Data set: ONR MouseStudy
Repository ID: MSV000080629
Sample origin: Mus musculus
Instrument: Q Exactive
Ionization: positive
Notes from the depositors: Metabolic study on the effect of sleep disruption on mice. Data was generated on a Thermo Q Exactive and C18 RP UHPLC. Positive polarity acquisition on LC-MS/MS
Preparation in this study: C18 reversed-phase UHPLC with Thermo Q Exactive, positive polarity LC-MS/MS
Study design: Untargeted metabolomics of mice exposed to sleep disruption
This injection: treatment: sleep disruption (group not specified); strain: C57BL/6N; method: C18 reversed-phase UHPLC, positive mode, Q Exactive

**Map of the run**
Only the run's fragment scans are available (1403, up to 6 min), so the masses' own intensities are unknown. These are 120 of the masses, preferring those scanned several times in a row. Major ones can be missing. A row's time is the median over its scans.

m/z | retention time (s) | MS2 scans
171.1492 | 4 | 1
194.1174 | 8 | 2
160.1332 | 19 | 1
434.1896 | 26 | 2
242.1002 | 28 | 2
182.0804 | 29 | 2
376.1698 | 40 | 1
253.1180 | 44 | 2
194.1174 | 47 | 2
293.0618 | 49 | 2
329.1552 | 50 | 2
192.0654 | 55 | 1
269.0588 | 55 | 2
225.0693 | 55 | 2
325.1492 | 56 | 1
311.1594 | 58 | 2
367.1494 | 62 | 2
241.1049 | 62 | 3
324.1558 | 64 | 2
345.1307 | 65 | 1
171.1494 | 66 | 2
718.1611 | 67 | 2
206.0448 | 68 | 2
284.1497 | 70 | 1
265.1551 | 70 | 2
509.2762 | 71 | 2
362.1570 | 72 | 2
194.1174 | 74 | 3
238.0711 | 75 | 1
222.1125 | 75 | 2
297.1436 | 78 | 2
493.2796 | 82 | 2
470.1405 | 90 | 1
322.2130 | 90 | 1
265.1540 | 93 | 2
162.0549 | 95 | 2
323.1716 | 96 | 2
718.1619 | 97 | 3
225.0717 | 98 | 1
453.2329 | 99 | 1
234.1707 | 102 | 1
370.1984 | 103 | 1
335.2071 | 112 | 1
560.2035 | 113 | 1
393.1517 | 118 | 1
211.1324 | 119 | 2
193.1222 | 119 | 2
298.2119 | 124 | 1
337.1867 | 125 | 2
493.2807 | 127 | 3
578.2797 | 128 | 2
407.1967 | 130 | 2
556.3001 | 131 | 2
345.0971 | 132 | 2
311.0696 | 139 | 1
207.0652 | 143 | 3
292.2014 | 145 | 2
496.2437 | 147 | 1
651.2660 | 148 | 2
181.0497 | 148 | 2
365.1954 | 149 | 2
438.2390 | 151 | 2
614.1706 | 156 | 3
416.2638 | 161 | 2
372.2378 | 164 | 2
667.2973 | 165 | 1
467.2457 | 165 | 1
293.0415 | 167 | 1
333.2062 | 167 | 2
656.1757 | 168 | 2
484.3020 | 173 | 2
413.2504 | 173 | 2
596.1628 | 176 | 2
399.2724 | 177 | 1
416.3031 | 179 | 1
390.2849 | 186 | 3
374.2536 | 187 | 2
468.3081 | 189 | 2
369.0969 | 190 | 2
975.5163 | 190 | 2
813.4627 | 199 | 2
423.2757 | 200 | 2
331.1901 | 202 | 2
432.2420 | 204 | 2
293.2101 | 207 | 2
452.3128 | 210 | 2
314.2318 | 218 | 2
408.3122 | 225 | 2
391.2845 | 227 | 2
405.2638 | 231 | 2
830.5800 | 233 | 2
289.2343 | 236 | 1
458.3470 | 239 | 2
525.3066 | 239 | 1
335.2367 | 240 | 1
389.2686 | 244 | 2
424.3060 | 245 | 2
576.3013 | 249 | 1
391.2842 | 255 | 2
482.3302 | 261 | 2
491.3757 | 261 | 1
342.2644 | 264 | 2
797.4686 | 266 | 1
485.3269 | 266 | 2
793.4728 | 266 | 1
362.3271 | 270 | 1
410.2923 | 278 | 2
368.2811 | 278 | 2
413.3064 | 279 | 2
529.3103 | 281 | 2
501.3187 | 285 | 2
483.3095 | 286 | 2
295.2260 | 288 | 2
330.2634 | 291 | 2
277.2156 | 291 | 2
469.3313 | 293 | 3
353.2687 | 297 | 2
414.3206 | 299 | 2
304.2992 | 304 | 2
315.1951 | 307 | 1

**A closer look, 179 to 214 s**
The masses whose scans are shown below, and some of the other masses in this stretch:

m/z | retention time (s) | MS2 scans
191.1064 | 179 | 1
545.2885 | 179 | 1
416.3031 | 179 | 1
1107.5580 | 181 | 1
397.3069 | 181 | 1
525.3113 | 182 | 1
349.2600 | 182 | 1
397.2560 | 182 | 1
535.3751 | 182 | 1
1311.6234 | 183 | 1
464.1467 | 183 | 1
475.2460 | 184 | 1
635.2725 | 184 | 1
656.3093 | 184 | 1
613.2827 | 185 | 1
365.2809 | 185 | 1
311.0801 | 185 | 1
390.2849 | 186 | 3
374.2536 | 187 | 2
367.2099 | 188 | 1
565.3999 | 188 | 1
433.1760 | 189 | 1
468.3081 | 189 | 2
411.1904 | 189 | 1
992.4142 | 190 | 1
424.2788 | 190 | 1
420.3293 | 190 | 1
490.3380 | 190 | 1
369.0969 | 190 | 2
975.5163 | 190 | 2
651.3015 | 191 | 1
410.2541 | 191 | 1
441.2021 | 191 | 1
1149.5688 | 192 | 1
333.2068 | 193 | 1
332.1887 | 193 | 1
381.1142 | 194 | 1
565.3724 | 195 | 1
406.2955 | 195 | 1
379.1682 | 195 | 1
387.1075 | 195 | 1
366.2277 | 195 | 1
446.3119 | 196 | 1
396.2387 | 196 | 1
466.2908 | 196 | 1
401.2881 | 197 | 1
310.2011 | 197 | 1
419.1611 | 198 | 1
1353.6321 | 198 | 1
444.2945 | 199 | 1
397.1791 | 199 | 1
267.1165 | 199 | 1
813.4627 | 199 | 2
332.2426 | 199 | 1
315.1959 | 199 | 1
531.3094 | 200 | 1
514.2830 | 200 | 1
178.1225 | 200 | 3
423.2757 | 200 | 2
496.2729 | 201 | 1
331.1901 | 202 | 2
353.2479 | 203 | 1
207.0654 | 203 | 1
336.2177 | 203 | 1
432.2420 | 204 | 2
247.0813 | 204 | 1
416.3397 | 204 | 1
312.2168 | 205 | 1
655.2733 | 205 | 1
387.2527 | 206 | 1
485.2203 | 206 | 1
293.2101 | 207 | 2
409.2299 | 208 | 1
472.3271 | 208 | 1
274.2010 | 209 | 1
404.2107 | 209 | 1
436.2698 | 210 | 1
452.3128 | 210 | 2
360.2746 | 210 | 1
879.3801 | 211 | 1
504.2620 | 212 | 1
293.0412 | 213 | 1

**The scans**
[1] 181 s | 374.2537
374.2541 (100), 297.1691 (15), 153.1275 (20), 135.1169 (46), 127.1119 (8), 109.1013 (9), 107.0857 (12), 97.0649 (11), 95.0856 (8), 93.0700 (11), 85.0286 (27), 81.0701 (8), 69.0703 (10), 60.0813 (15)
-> [M+H]+ of CAR 12:1;O2, C19H35NO6 (rule-based lipid annotation).
Peak assignments:
  374.2541: C19H36NO6+ precursor
  297.1691: C16H25O5+
  153.1275: C10H17O+
  135.1169: C10H15+
  127.1119: C8H15O+
  109.1013: C8H13+
  107.0857: C8H11+
  97.0649: C6H9O+
  95.0856: C7H11+
  93.0700: C7H9+
  85.0286: C4H5O2+
  81.0701: C6H9+
  69.0703: C5H9+
  60.0813: C3H10N+

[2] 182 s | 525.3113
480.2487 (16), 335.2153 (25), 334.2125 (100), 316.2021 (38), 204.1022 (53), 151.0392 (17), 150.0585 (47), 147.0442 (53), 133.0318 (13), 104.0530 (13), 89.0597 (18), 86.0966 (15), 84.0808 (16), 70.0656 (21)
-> Fragments with one fitting formula: 89.0597 C4H9O2+, 86.0966 C5H12N+, 84.0808 C5H10N+, 70.0656 C4H8N+. Often a marker: 89.0597 (polyethylene glycol unit), 84.0808 (lysine or pipecolate immonium), 70.0656 (proline immonium); isomers are possible.

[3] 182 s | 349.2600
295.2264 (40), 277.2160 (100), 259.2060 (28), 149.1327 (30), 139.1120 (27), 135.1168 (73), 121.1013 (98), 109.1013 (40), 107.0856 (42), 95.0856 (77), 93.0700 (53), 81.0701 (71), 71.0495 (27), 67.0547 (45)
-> Fragments with one fitting formula: 149.1327 C11H17+, 139.1120 C9H15O+, 135.1168 C10H15+, 121.1013 C9H13+, 109.1013 C8H13+, 107.0856 C8H11+, 95.0856 C7H11+, 93.0700 C7H9+, 81.0701 C6H9+, 71.0495 C4H7O+, 67.0547 C5H7+.

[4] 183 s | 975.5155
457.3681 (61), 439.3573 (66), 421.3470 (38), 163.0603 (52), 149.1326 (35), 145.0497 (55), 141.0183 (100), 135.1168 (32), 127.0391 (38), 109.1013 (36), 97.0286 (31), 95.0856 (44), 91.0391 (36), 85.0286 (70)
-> Ion formula C48H79O20+; adduct and structure open. Estimated probability 1.00.
Peak assignments:
  457.3681: C30H49O3+
  439.3573: C30H47O2+
  421.3470: C30H45O+
  163.0603: C6H11O5+
  149.1326: C11H17+
  145.0497: C6H9O4+
  141.0183: C6H5O4+
  135.1168: C10H15+
  127.0391: C6H7O3+
  109.1013: C8H13+
  97.0286: C5H5O2+
  95.0856: C7H11+
  91.0391: C3H7O3+
  85.0286: C4H5O2+

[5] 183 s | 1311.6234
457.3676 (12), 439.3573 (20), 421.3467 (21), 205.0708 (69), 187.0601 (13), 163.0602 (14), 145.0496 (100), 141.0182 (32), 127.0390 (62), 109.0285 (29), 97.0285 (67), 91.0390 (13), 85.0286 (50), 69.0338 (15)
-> Ion formula C61H99O30+; adduct and structure open. Estimated probability 0.92.
Peak assignments:
  457.3676: C30H49O3+
  439.3573: C30H47O2+
  421.3467: C30H45O+
  205.0708: C8H13O6+
  187.0601: C8H11O5+
  163.0602: C6H11O5+
  145.0496: C6H9O4+
  141.0182: C6H5O4+
  127.0390: C6H7O3+
  109.0285: C6H5O2+
  97.0285: C5H5O2+
  91.0390: C3H7O3+
  85.0286: C4H5O2+
  69.0338: C4H5O+

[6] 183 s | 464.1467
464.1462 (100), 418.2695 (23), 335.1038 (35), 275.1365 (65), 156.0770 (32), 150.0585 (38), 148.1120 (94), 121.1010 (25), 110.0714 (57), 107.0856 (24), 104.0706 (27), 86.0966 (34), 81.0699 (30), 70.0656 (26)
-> Tentative composition C24H27KNO6+. This ion alone may not settle the call. Estimated probability 0.76.
Peak assignments:
  464.1462: C24H27KNO6+ precursor
  335.1038: C19H20KO3+
  148.1120: C10H14N+
  121.1010: C9H13+
  107.0856: C8H11+
  104.0706: C4H10NO2+
  86.0966: C5H12N+
  81.0699: C6H9+
  70.0656: C4H8N+

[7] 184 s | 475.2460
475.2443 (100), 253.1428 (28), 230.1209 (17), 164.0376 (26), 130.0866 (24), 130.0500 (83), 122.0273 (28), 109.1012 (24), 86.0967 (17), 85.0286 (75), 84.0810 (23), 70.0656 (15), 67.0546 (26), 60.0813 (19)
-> C22H39N2O7S+; most likely C22H38N2O7S as [M+H]+. No structure assigned. Estimated probability 0.77.
Peak assignments:
  475.2443: C22H39N2O7S+ precursor
  253.1428: C14H21O4+
  230.1209: C11H20NO2S+
  164.0376: C5H10NO3S+
  130.0866: C6H12NO2+
  130.0500: C5H8NO3+
  122.0273: C3H8NO2S+
  109.1012: C8H13+
  86.0967: C5H12N+
  85.0286: C4H5O2+
  84.0810: C5H10N+
  70.0656: C4H8N+
  67.0546: C5H7+
  60.0813: C3H10N+
Ranked candidates for C22H38N2O7S [M+H]+:
  CCCCCC=CC(CC(=O)OC(CC(=O)[O-])C[N+](C)(C)C)SCC(NC(C)=O)C(=O)O (in silico): 0.11
  CCCCCC=CC(CC(=O)OC(CCC(=O)[O-])[N+](C)(C)C)SCC(NC(C)=O)C(=O)O (in silico): 0.05
  none of these: 0.84

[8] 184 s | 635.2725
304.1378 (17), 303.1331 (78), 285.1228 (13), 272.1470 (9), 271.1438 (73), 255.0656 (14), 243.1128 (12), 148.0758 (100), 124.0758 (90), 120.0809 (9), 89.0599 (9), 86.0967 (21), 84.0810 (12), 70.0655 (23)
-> C33H39N4O9+; most likely C33H38N4O9 as [M+H]+. No structure assigned. Estimated probability 0.96. Class: Tetrapyrroles and derivatives.
Peak assignments:
  303.1331: C16H19N2O4+
  285.1228: C16H17N2O3+
  271.1438: C16H19N2O2+
  243.1128: C14H15N2O2+
  148.0758: C9H10NO+
  124.0758: C7H10NO+
  120.0809: C8H10N+
  86.0967: C5H12N+
  84.0810: C5H10N+
  70.0655: C4H8N+

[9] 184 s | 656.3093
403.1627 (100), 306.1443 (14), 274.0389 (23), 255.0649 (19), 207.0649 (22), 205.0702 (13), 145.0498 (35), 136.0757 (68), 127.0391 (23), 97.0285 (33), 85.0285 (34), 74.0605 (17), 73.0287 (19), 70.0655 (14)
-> Fragments with one fitting formula: 85.0285 C4H5O2+, 74.0605 C3H8NO+, 73.0287 C3H5O2+, 70.0655 C4H8N+. Ranked ion formulas (unconfirmed): C32H50NO11S+ 0.33.

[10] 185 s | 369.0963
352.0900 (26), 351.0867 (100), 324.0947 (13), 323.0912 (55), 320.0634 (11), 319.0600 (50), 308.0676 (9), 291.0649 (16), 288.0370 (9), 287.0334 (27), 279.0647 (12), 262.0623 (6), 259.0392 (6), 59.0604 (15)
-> C20H17O7+; most likely C20H16O7 as [M+H]+. No structure assigned. Estimated probability 0.99.
Peak assignments:
  351.0867: C20H15O6+
  323.0912: C19H15O5+
  319.0600: C19H11O5+
  291.0649: C18H11O4+
  279.0647: C17H11O4+

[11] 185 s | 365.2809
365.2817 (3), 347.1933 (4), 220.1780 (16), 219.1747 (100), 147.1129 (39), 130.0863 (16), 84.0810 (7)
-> C21H37N2O3+; most likely C21H36N2O3 as [M+H]+. No structure assigned. Estimated probability 0.99. Class: Carboxylic acids and derivatives.
Peak assignments:
  365.2817: C21H37N2O3+ precursor
  219.1747: C15H23O+
  147.1129: C6H15N2O2+
  130.0863: C6H12NO2+
  84.0810: C5H10N+
Ranked candidates for C21H36N2O3 [M+H]+:
  CC(C)(C)c1cc(CNCCCCC(N)C(=O)O)cc(C(C)(C)C)c1O (in silico): 0.20
  none of these: 0.80

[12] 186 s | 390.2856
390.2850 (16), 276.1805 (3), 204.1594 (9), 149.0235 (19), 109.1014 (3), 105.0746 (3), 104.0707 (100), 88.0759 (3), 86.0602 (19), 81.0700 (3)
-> Tentative composition C20H40NO6+. This scan alone may not settle the call. Estimated probability 0.57.
Peak assignments:
  390.2850: C20H40NO6+ precursor
  204.1594: C10H22NO3+
  149.0235: C8H5O3+

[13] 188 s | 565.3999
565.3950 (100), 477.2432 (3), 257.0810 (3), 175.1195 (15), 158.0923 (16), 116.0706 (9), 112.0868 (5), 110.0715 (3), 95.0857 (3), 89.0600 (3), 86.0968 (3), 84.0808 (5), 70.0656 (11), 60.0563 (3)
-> Likely Arg-CA, CC(CCC(=O)NC(CCCNC(=N)N)C(=O)O)C1CCC2C3C(O)CC4CC(O)CCC4(C)C3CC(O)C12C or a close isomer (C30H52N4O6, [M+H]+). Estimated probability 0.86. Class: Steroids and steroid derivatives.
Peak assignments:
  565.3950: C30H53N4O6+ precursor
  175.1195: C6H15N4O2+
  158.0923: C6H12N3O2+
  116.0706: C5H10NO2+
  112.0868: C5H10N3+
  110.0715: C5H8N3+
  95.0857: C7H11+
  86.0968: C5H12N+
  84.0808: C5H10N+
  70.0656: C4H8N+

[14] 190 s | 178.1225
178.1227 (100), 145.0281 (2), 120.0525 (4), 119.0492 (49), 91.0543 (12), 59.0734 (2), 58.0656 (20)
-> Ion formula C11H16NO+; adduct and structure open. Estimated probability 1.00. Class: Benzene and substituted derivatives.
Peak assignments:
  178.1227: C11H16NO+ precursor
  119.0492: C8H7O+
  91.0543: C7H7+
  58.0656: C3H8N+
Ranked candidates for C11H16NO [M]+:
  (3-formylphenyl)methyl-trimethylazanium, C[N+](C)(C)Cc1cccc(C=O)c1: 0.34
  (2-formylphenyl)methyl-trimethylazanium, C[N+](C)(C)Cc1ccccc1C=O: 0.27
  trimethyl(phenacyl)azanium, C[N+](C)(C)CC(=O)c1ccccc1: 0.16
  (4-formylphenyl)methyl-trimethylazanium, C[N+](C)(C)Cc1ccc(C=O)cc1: 0.04
  none of these: 0.19

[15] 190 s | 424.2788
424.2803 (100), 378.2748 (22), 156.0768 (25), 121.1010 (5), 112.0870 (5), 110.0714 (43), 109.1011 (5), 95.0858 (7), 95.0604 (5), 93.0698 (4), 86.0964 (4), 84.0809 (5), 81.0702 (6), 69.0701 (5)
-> Precursor loses CH2O2 to 378.2748. Fragments with one fitting formula: 121.1010 C9H13+, 109.1011 C8H13+, 95.0858 C7H11+, 95.0604 C5H7N2+, 93.0698 C7H9+, 86.0964 C5H12N+, 84.0809 C5H10N+, 81.0702 C6H9+, 69.0701 C5H9+. Ranked ion formulas (unconfirmed): C22H38N3O5+ 0.48. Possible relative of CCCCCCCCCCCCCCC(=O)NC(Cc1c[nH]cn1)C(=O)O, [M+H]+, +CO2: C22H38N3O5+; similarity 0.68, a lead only.

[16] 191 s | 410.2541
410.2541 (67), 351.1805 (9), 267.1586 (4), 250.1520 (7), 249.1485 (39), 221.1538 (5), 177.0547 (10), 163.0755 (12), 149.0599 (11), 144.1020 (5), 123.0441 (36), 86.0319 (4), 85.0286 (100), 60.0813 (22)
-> Fragments are those of a acylcarnitine. Mass fits CAR 15:4;O2, C22H35NO6, as [M+H]+.
Peak assignments:
  410.2541: C22H36NO6+ precursor
  351.1805: C19H27O6+
  249.1485: C15H21O3+
  221.1538: C14H21O2+
  177.0547: C10H9O3+
  163.0755: C10H11O2+
  149.0599: C9H9O2+
  144.1020: C7H14NO2+
  123.0441: C7H7O2+
  85.0286: C4H5O2+
  60.0813: C3H10N+

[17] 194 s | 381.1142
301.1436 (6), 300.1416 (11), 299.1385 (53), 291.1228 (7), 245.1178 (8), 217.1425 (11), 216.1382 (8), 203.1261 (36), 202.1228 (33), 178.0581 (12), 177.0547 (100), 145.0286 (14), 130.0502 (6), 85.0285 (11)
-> Fragments with one fitting formula: 130.0502 C5H8NO3+, 85.0285 C4H5O2+.

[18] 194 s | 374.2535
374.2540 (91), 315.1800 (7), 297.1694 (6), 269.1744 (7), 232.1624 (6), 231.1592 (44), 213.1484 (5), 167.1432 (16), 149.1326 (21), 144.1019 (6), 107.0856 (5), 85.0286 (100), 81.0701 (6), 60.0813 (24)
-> Level 3: CAR 12:1;O2 | C19H35NO6 | [M+H]+.
Peak assignments:
  374.2540: C19H36NO6+ precursor
  315.1800: C16H27O6+
  297.1694: C16H25O5+
  269.1744: C15H25O4+
  231.1592: C12H23O4+
  213.1484: C12H21O3+
  167.1432: C11H19O+
  149.1326: C11H17+
  144.1019: C7H14NO2+
  107.0856: C8H11+
  85.0286: C4H5O2+
  81.0701: C6H9+
  60.0813: C3H10N+

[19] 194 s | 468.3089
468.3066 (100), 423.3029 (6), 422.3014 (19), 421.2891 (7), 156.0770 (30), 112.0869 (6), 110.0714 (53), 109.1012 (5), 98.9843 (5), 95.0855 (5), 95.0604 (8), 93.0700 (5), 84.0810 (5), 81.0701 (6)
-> C24H42N3O6+; most likely C24H41N3O6 as [M+H]+. No structure assigned. Estimated probability 0.91.
Peak assignments:
  468.3066: C24H42N3O6+ precursor
  422.3014: C23H40N3O4+
  156.0770: C6H10N3O2+
  112.0869: C5H10N3+
  110.0714: C5H8N3+
  109.1012: C8H13+
  95.0855: C7H11+
  95.0604: C5H7N2+
  93.0700: C7H9+
  84.0810: C5H10N+
  81.0701: C6H9+

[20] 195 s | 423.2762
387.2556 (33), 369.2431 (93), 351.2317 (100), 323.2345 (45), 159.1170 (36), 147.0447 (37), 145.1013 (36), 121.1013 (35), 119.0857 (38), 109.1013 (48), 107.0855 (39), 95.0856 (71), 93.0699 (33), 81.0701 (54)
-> C24H39O6+; most likely C24H38O6 as [M+H]+. No structure assigned. Estimated probability 0.91. Class: Steroids and steroid derivatives.
Peak assignments:
  369.2431: C24H33O3+
  351.2317: C24H31O2+
  159.1170: C12H15+
  147.0447: C9H7O2+
  145.1013: C11H13+
  121.1013: C9H13+
  119.0857: C9H11+
  109.1013: C8H13+
  107.0855: C8H11+
  95.0856: C7H11+
  93.0699: C7H9+
  81.0701: C6H9+

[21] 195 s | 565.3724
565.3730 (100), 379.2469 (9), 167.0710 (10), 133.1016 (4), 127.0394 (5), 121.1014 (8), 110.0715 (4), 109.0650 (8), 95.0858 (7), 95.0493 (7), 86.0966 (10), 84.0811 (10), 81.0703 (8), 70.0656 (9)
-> Fragments with one fitting formula: 133.1016 C10H13+, 127.0394 C6H7O3+, 121.1014 C9H13+, 109.0650 C7H9O+, 95.0858 C7H11+, 95.0493 C6H7O+, 86.0966 C5H12N+, 84.0811 C5H10N+, 81.0703 C6H9+, 70.0656 C4H8N+. Often a marker: 86.0966 (leucine or isoleucine immonium), 84.0811 (lysine or pipecolate immonium), 70.0656 (proline immonium); isomers are possible.

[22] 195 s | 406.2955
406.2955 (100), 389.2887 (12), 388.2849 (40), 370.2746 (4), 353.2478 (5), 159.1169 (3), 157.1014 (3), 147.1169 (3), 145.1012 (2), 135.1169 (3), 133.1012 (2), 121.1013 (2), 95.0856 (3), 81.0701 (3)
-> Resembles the [M+H]+ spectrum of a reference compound (COC(=O)CCC(C)C1CCC2C3CC(=O)C4CC(O)CCC4(C)C3CCC12C, m/z 405.2999); the precursor differs by +N -CH. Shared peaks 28, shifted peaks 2. Formula C24H39NO4, [M+H]+. Treat the relationship as a lead only.
Peak assignments:
  406.2955: C24H40NO4+ precursor
  388.2849: C24H38NO3+
  370.2746: C24H36NO2+
  159.1169: C12H15+
  157.1014: C12H13+
  147.1169: C11H15+
  145.1012: C11H13+
  135.1169: C10H15+
  133.1012: C10H13+
  121.1013: C9H13+
  95.0856: C7H11+
  81.0701: C6H9+

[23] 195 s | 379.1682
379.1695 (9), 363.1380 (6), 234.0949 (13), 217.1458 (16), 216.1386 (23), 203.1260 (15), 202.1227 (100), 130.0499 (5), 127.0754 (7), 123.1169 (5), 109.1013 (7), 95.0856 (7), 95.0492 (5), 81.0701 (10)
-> Ion formula C19H27N2O4S+; adduct and structure open. This ion alone may not settle the call. Estimated probability 0.91.
Peak assignments:
  379.1695: C19H27N2O4S+ precursor
  363.1380: C18H23N2O4S+
  234.0949: C13H16NOS+
  217.1458: C14H19NO+•
  216.1386: C14H18NO+
  202.1227: C13H16NO+
  130.0499: C5H8NO3+
  127.0754: C7H11O2+
  123.1169: C9H15+
  109.1013: C8H13+
  95.0856: C7H11+
  95.0492: C6H7O+
  81.0701: C6H9+

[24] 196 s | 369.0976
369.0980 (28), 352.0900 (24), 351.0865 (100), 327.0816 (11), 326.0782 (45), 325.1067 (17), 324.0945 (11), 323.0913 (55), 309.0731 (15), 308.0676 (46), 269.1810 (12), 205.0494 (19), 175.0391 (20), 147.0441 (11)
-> Ion formula C20H17O7+; adduct and structure open. Estimated probability 1.00.
Peak assignments:
  369.0980: C20H17O7+ precursor
  351.0865: C20H15O6+
  326.0782: C18H14O6+•
  325.1067: C19H17O5+
  323.0913: C19H15O5+
  308.0676: C18H12O5+•
  205.0494: C11H9O4+
  175.0391: C10H7O3+
  147.0441: C9H7O2+

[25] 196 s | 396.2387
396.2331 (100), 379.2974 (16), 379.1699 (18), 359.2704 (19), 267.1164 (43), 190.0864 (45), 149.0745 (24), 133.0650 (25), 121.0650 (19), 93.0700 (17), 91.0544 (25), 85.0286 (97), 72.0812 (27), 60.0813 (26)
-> [M+H]+ of CAR 14:4;O2, C21H33NO6 (rule-based lipid annotation).
Peak assignments:
  190.0864: C11H12NO2+
  133.0650: C9H9O+
  121.0650: C8H9O+
  93.0700: C7H9+
  91.0544: C7H7+
  85.0286: C4H5O2+
  72.0812: C4H10N+
  60.0813: C3H10N+

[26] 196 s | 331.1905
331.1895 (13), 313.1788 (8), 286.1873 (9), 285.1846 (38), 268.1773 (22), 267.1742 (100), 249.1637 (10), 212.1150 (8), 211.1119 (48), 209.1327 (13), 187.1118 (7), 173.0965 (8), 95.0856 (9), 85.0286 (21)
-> Ion formula C20H27O4+; adduct and structure open. Estimated probability 1.00. Class: Prenol lipids.
Peak assignments:
  331.1895: C20H27O4+ precursor
  313.1788: C20H25O3+
  285.1846: C19H25O2+
  267.1742: C19H23O+
  249.1637: C19H21+
  211.1119: C15H15O+
  209.1327: C16H17+
  187.1118: C13H15O+
  173.0965: C12H13O+
  95.0856: C7H11+
  85.0286: C4H5O2+

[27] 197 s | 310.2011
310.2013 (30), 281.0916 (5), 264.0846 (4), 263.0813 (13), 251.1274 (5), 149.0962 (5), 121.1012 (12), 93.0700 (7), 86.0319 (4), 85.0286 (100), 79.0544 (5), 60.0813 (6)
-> Lipid: CAR 10:3 (C17H27NO4, [M+H]+).
Peak assignments:
  310.2013: C17H28NO4+ precursor
  251.1274: C14H19O4+
  149.0962: C10H13O+
  121.1012: C9H13+
  93.0700: C7H9+
  85.0286: C4H5O2+
  79.0544: C6H7+
  60.0813: C3H10N+

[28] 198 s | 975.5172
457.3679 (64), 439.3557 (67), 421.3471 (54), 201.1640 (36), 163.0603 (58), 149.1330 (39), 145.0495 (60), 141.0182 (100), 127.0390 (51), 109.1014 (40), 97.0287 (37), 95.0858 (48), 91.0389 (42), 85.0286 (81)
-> Ion formula C48H79O20+; adduct and structure open. Estimated probability 1.00.
Peak assignments:
  457.3679: C30H49O3+
  439.3557: C30H47O2+
  421.3471: C30H45O+
  201.1640: C15H21+
  163.0603: C6H11O5+
  149.1330: C11H17+
  145.0495: C6H9O4+
  141.0182: C6H5O4+
  127.0390: C6H7O3+
  109.1014: C8H13+
  97.0287: C5H5O2+
  95.0858: C7H11+
  91.0389: C3H7O3+
  85.0286: C4H5O2+

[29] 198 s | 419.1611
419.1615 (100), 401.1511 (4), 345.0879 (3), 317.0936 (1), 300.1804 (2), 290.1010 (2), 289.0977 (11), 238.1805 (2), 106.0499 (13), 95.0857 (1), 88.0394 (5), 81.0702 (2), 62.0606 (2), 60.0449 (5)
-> C19H28N2NaO5S+; most likely C19H28N2O5S as [M+Na]+. No structure assigned. This ion alone may not settle the call. Estimated probability 0.92.
Peak assignments:
  419.1615: C19H28N2NaO5S+ precursor
  401.1511: C19H26N2NaO4S+
  345.0879: C15H18N2NaO4S+
  300.1804: C15H26NO5+
  289.0977: C13H18N2NaO2S+
  238.1805: C14H24NO2+
  106.0499: C3H8NO3+
  95.0857: C7H11+
  88.0394: C3H6NO2+
  81.0702: C6H9+
  62.0606: C2H8NO+
  60.0449: C2H6NO+

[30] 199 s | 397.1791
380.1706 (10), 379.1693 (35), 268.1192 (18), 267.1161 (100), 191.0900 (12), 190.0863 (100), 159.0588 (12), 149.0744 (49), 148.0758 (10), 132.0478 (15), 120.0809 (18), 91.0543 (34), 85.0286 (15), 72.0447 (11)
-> Elutes with scan 29, and together they fit one molecule, C19H28N2O5S, as [M+Na]+ there and [M+H]+ here. That would make the ion C19H29N2O5S+.
Peak assignments:
  379.1693: C19H27N2O4S+
  267.1161: C13H19N2O2S+
  190.0863: C11H12NO2+
  159.0588: C6H11N2OS+
  149.0744: C5H13N2OS+
  148.0758: C9H10NO+
  132.0478: C5H10NOS+
  120.0809: C8H10N+
  91.0543: C7H7+
  85.0286: C4H5O2+
  72.0447: C3H6NO+
Ranked candidates for C19H28N2O5S [M+H]+:
  CC(C)(CO)C(O)C(=O)NCCC(=O)NCCSC(=O)Cc1ccccc1 (in silico): 0.24
  none of these: 0.76

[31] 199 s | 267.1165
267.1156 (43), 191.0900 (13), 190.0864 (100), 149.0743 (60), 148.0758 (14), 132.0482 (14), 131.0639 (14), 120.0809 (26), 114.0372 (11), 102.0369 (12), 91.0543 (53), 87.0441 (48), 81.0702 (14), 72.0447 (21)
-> [M+H]+ of C13H18N2O2S; best candidate, uncertain: 3-[(2-phenylacetyl)amino]-N-(2-sulfanylethyl)propanamide, O=C(CCNC(=O)Cc1ccccc1)NCCS. Estimated probability 0.61.
Peak assignments:
  267.1156: C13H19N2O2S+ precursor
  190.0864: C11H12NO2+
  149.0743: C5H13N2OS+
  148.0758: C9H10NO+
  132.0482: C5H10NOS+
  131.0639: C5H11N2S+
  120.0809: C8H10N+
  114.0372: C5H8NS+
  102.0369: C4H8NS+
  91.0543: C7H7+
  87.0441: C4H7O2+
  81.0702: C6H9+
  72.0447: C3H6NO+
Ranked candidates for C13H18N2O2S [M+H]+:
  3-[(2-phenylacetyl)amino]-N-(2-sulfanylethyl)propanamide, O=C(CCNC(=O)Cc1ccccc1)NCCS: 0.61
  none of these: 0.39

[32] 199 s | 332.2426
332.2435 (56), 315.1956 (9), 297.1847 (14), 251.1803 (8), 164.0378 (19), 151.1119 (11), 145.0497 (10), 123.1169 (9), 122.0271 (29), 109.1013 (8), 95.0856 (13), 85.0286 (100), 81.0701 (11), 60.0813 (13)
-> Fragments are those of a acylcarnitine. Mass fits CAR 10:0;O, C17H33NO5, as [M+H]+.
Peak assignments:
  332.2435: C17H34NO5+ precursor
  151.1119: C10H15O+
  145.0497: C6H9O4+
  123.1169: C9H15+
  109.1013: C8H13+
  95.0856: C7H11+
  85.0286: C4H5O2+
  81.0701: C6H9+
  60.0813: C3H10N+

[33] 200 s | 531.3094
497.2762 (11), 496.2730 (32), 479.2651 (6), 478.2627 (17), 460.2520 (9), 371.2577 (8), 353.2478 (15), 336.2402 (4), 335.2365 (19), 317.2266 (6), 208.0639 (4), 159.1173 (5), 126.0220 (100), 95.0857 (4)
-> Tentative composition C26H47N2O7S+. Estimated probability 0.67. Class: Steroids and steroid derivatives.
Peak assignments:
  496.2730: C26H42NO6S+
  478.2627: C26H40NO5S+
  460.2520: C26H38NO4S+
  371.2577: C24H35O3+
  208.0639: C7H14NO4S+
  159.1173: C12H15+
  126.0220: C2H8NO3S+
  95.0857: C7H11+
Ranked candidates for C26H43NO7S [M+NH4]+:
  CC(CCC(=O)NCCS(=O)(=O)O)C1CCC2C3C(=O)C(O)C4CC(O)CCC4(C)C3CCC12C (in silico): 0.14
  none of these: 0.86

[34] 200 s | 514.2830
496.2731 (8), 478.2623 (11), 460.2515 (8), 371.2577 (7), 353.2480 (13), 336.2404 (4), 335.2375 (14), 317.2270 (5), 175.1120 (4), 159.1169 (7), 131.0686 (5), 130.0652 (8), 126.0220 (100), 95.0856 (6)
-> Level 3: related to the [M+H-H2O]+ ion of taurohyocholic acid, CC(CCC(=O)NCCS(=O)(=O)O)C1CCC2C3C(O)C(O)C4CC(O)CCC4(C)C3CCC12C, with +O (+15.9949 Da). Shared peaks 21, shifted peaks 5. That gives C26H44NO7S+. The scaffold is a hypothesis.
Peak assignments:
  496.2731: C26H42NO6S+
  478.2623: C26H40NO5S+
  371.2577: C24H35O3+
  353.2480: C24H33O2+
  335.2375: C24H31O+
  175.1120: C12H15O+
  159.1169: C12H15+
  126.0220: C2H8NO3S+
  95.0856: C7H11+

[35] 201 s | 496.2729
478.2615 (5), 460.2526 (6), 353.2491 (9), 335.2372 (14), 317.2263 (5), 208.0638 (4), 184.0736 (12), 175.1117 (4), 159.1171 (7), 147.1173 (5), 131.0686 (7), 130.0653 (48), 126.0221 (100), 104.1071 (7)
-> Ion formula C26H42NO6S+; adduct and structure open. Estimated probability 1.00. Class: Steroids and steroid derivatives.
Peak assignments:
  478.2615: C26H40NO5S+
  460.2526: C26H38NO4S+
  335.2372: C24H31O+
  317.2263: C24H29+
  208.0638: C7H14NO4S+
  175.1117: C12H15O+
  159.1171: C12H15+
  147.1173: C11H15+
  130.0653: C9H8N+
  126.0221: C2H8NO3S+
  104.1071: C5H14NO+

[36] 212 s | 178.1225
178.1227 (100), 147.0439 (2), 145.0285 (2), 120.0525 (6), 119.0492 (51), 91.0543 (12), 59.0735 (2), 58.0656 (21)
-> Ion formula C11H16NO+; adduct and structure open. Estimated probability 1.00. Class: Benzene and substituted derivatives.
Peak assignments:
  178.1227: C11H16NO+ precursor
  119.0492: C8H7O+
  91.0543: C7H7+
  58.0656: C3H8N+
Ranked candidates for C11H16NO [M]+:
  (3-formylphenyl)methyl-trimethylazanium, C[N+](C)(C)Cc1cccc(C=O)c1: 0.34
  (2-formylphenyl)methyl-trimethylazanium, C[N+](C)(C)Cc1ccccc1C=O: 0.27
  trimethyl(phenacyl)azanium, C[N+](C)(C)CC(=O)c1ccccc1: 0.16
  (4-formylphenyl)methyl-trimethylazanium, C[N+](C)(C)Cc1ccc(C=O)cc1: 0.04
  none of these: 0.19

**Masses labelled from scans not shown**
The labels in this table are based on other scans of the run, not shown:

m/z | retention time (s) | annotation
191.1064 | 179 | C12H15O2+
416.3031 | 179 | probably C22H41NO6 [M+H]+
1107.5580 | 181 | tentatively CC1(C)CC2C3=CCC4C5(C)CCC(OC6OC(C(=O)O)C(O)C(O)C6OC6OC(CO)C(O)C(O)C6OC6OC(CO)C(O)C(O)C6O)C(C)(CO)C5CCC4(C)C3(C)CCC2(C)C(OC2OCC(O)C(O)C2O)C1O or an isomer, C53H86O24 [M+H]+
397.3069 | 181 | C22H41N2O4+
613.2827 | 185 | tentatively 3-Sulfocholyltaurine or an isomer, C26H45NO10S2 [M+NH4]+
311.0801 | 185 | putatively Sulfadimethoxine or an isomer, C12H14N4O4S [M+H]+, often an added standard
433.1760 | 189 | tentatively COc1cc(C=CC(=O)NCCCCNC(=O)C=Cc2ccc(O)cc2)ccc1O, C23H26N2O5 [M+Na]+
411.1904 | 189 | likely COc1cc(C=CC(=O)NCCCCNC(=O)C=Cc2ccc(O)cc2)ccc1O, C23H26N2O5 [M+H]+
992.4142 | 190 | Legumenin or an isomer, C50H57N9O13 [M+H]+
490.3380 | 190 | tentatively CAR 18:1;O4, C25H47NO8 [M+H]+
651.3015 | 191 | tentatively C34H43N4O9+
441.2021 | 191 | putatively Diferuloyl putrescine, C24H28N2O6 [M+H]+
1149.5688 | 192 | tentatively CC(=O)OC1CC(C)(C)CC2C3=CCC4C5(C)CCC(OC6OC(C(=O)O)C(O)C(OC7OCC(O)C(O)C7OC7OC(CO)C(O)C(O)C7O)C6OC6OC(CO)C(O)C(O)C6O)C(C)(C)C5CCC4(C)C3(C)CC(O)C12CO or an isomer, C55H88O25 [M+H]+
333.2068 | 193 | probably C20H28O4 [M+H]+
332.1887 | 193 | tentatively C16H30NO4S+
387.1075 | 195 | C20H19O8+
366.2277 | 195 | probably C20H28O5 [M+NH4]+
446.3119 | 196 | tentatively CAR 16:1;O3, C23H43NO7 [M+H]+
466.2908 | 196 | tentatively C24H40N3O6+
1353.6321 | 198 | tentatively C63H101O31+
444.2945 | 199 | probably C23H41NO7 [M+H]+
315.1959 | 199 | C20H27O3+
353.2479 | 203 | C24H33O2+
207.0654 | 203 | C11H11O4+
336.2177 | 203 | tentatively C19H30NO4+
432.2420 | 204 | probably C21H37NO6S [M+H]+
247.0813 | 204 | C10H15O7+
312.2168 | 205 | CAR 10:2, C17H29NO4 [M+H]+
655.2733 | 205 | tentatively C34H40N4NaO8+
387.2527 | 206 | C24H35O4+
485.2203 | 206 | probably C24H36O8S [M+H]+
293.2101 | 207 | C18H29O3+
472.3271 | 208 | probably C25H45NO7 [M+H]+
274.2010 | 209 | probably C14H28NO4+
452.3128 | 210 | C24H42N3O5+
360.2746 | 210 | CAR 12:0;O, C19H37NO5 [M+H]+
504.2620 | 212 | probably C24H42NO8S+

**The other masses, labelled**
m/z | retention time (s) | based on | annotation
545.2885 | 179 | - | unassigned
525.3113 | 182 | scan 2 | unassigned
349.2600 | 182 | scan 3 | unassigned
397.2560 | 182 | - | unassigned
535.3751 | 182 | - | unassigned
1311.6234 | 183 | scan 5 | C61H99O30+
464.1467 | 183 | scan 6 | tentatively C24H27KNO6+
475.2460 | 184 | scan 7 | probably C22H38N2O7S [M+H]+
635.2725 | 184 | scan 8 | probably C33H38N4O9 [M+H]+
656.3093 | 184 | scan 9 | unassigned
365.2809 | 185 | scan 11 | probably C21H36N2O3 [M+H]+
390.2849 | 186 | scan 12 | tentatively C20H40NO6+
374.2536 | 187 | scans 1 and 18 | CAR 12:1;O2, C19H35NO6 [M+H]+
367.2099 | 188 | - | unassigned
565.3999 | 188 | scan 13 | likely Arg-CA or an isomer, C30H52N4O6 [M+H]+
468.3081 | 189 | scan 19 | probably C24H41N3O6 [M+H]+
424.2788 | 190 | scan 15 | unassigned
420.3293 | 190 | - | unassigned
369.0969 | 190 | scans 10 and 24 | probably C20H16O7 [M+H]+
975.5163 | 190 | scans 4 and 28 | C48H79O20+
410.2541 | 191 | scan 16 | CAR 15:4;O2, C22H35NO6 [M+H]+
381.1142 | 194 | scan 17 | unassigned
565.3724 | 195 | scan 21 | unassigned
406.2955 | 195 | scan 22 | probably C24H39NO4 [M+H]+
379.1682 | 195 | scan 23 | probably C19H27N2O4S+
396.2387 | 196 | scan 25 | CAR 14:4;O2, C21H33NO6 [M+H]+
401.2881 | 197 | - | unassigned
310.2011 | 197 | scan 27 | CAR 10:3, C17H27NO4 [M+H]+
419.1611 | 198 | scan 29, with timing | probably [M+Na]+ of the molecule that gives 397.1791 (C19H28N2O5S)
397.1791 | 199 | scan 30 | probably C19H28N2O5S [M+H]+
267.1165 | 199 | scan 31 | tentatively 3-[(2-phenylacetyl)amino]-N-(2-sulfanylethyl)propanamide, C13H18N2O2S [M+H]+
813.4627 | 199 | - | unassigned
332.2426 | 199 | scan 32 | CAR 10:0;O, C17H33NO5 [M+H]+
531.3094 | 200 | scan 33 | tentatively C26H47N2O7S+
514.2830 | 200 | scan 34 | C26H44NO7S+
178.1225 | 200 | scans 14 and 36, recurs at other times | C11H16NO+ (perhaps background, or a peak's tail)
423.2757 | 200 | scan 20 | probably C24H38O6 [M+H]+
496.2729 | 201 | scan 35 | C26H42NO6S+
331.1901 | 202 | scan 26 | C20H27O4+
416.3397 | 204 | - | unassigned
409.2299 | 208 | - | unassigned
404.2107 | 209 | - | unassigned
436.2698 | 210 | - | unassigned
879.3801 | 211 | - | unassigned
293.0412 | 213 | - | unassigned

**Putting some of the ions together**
- At 199 s, 2 masses probably come from one molecule, C19H28N2O5S: 397.1791 [M+H]+ and 419.1611 [M+Na]+.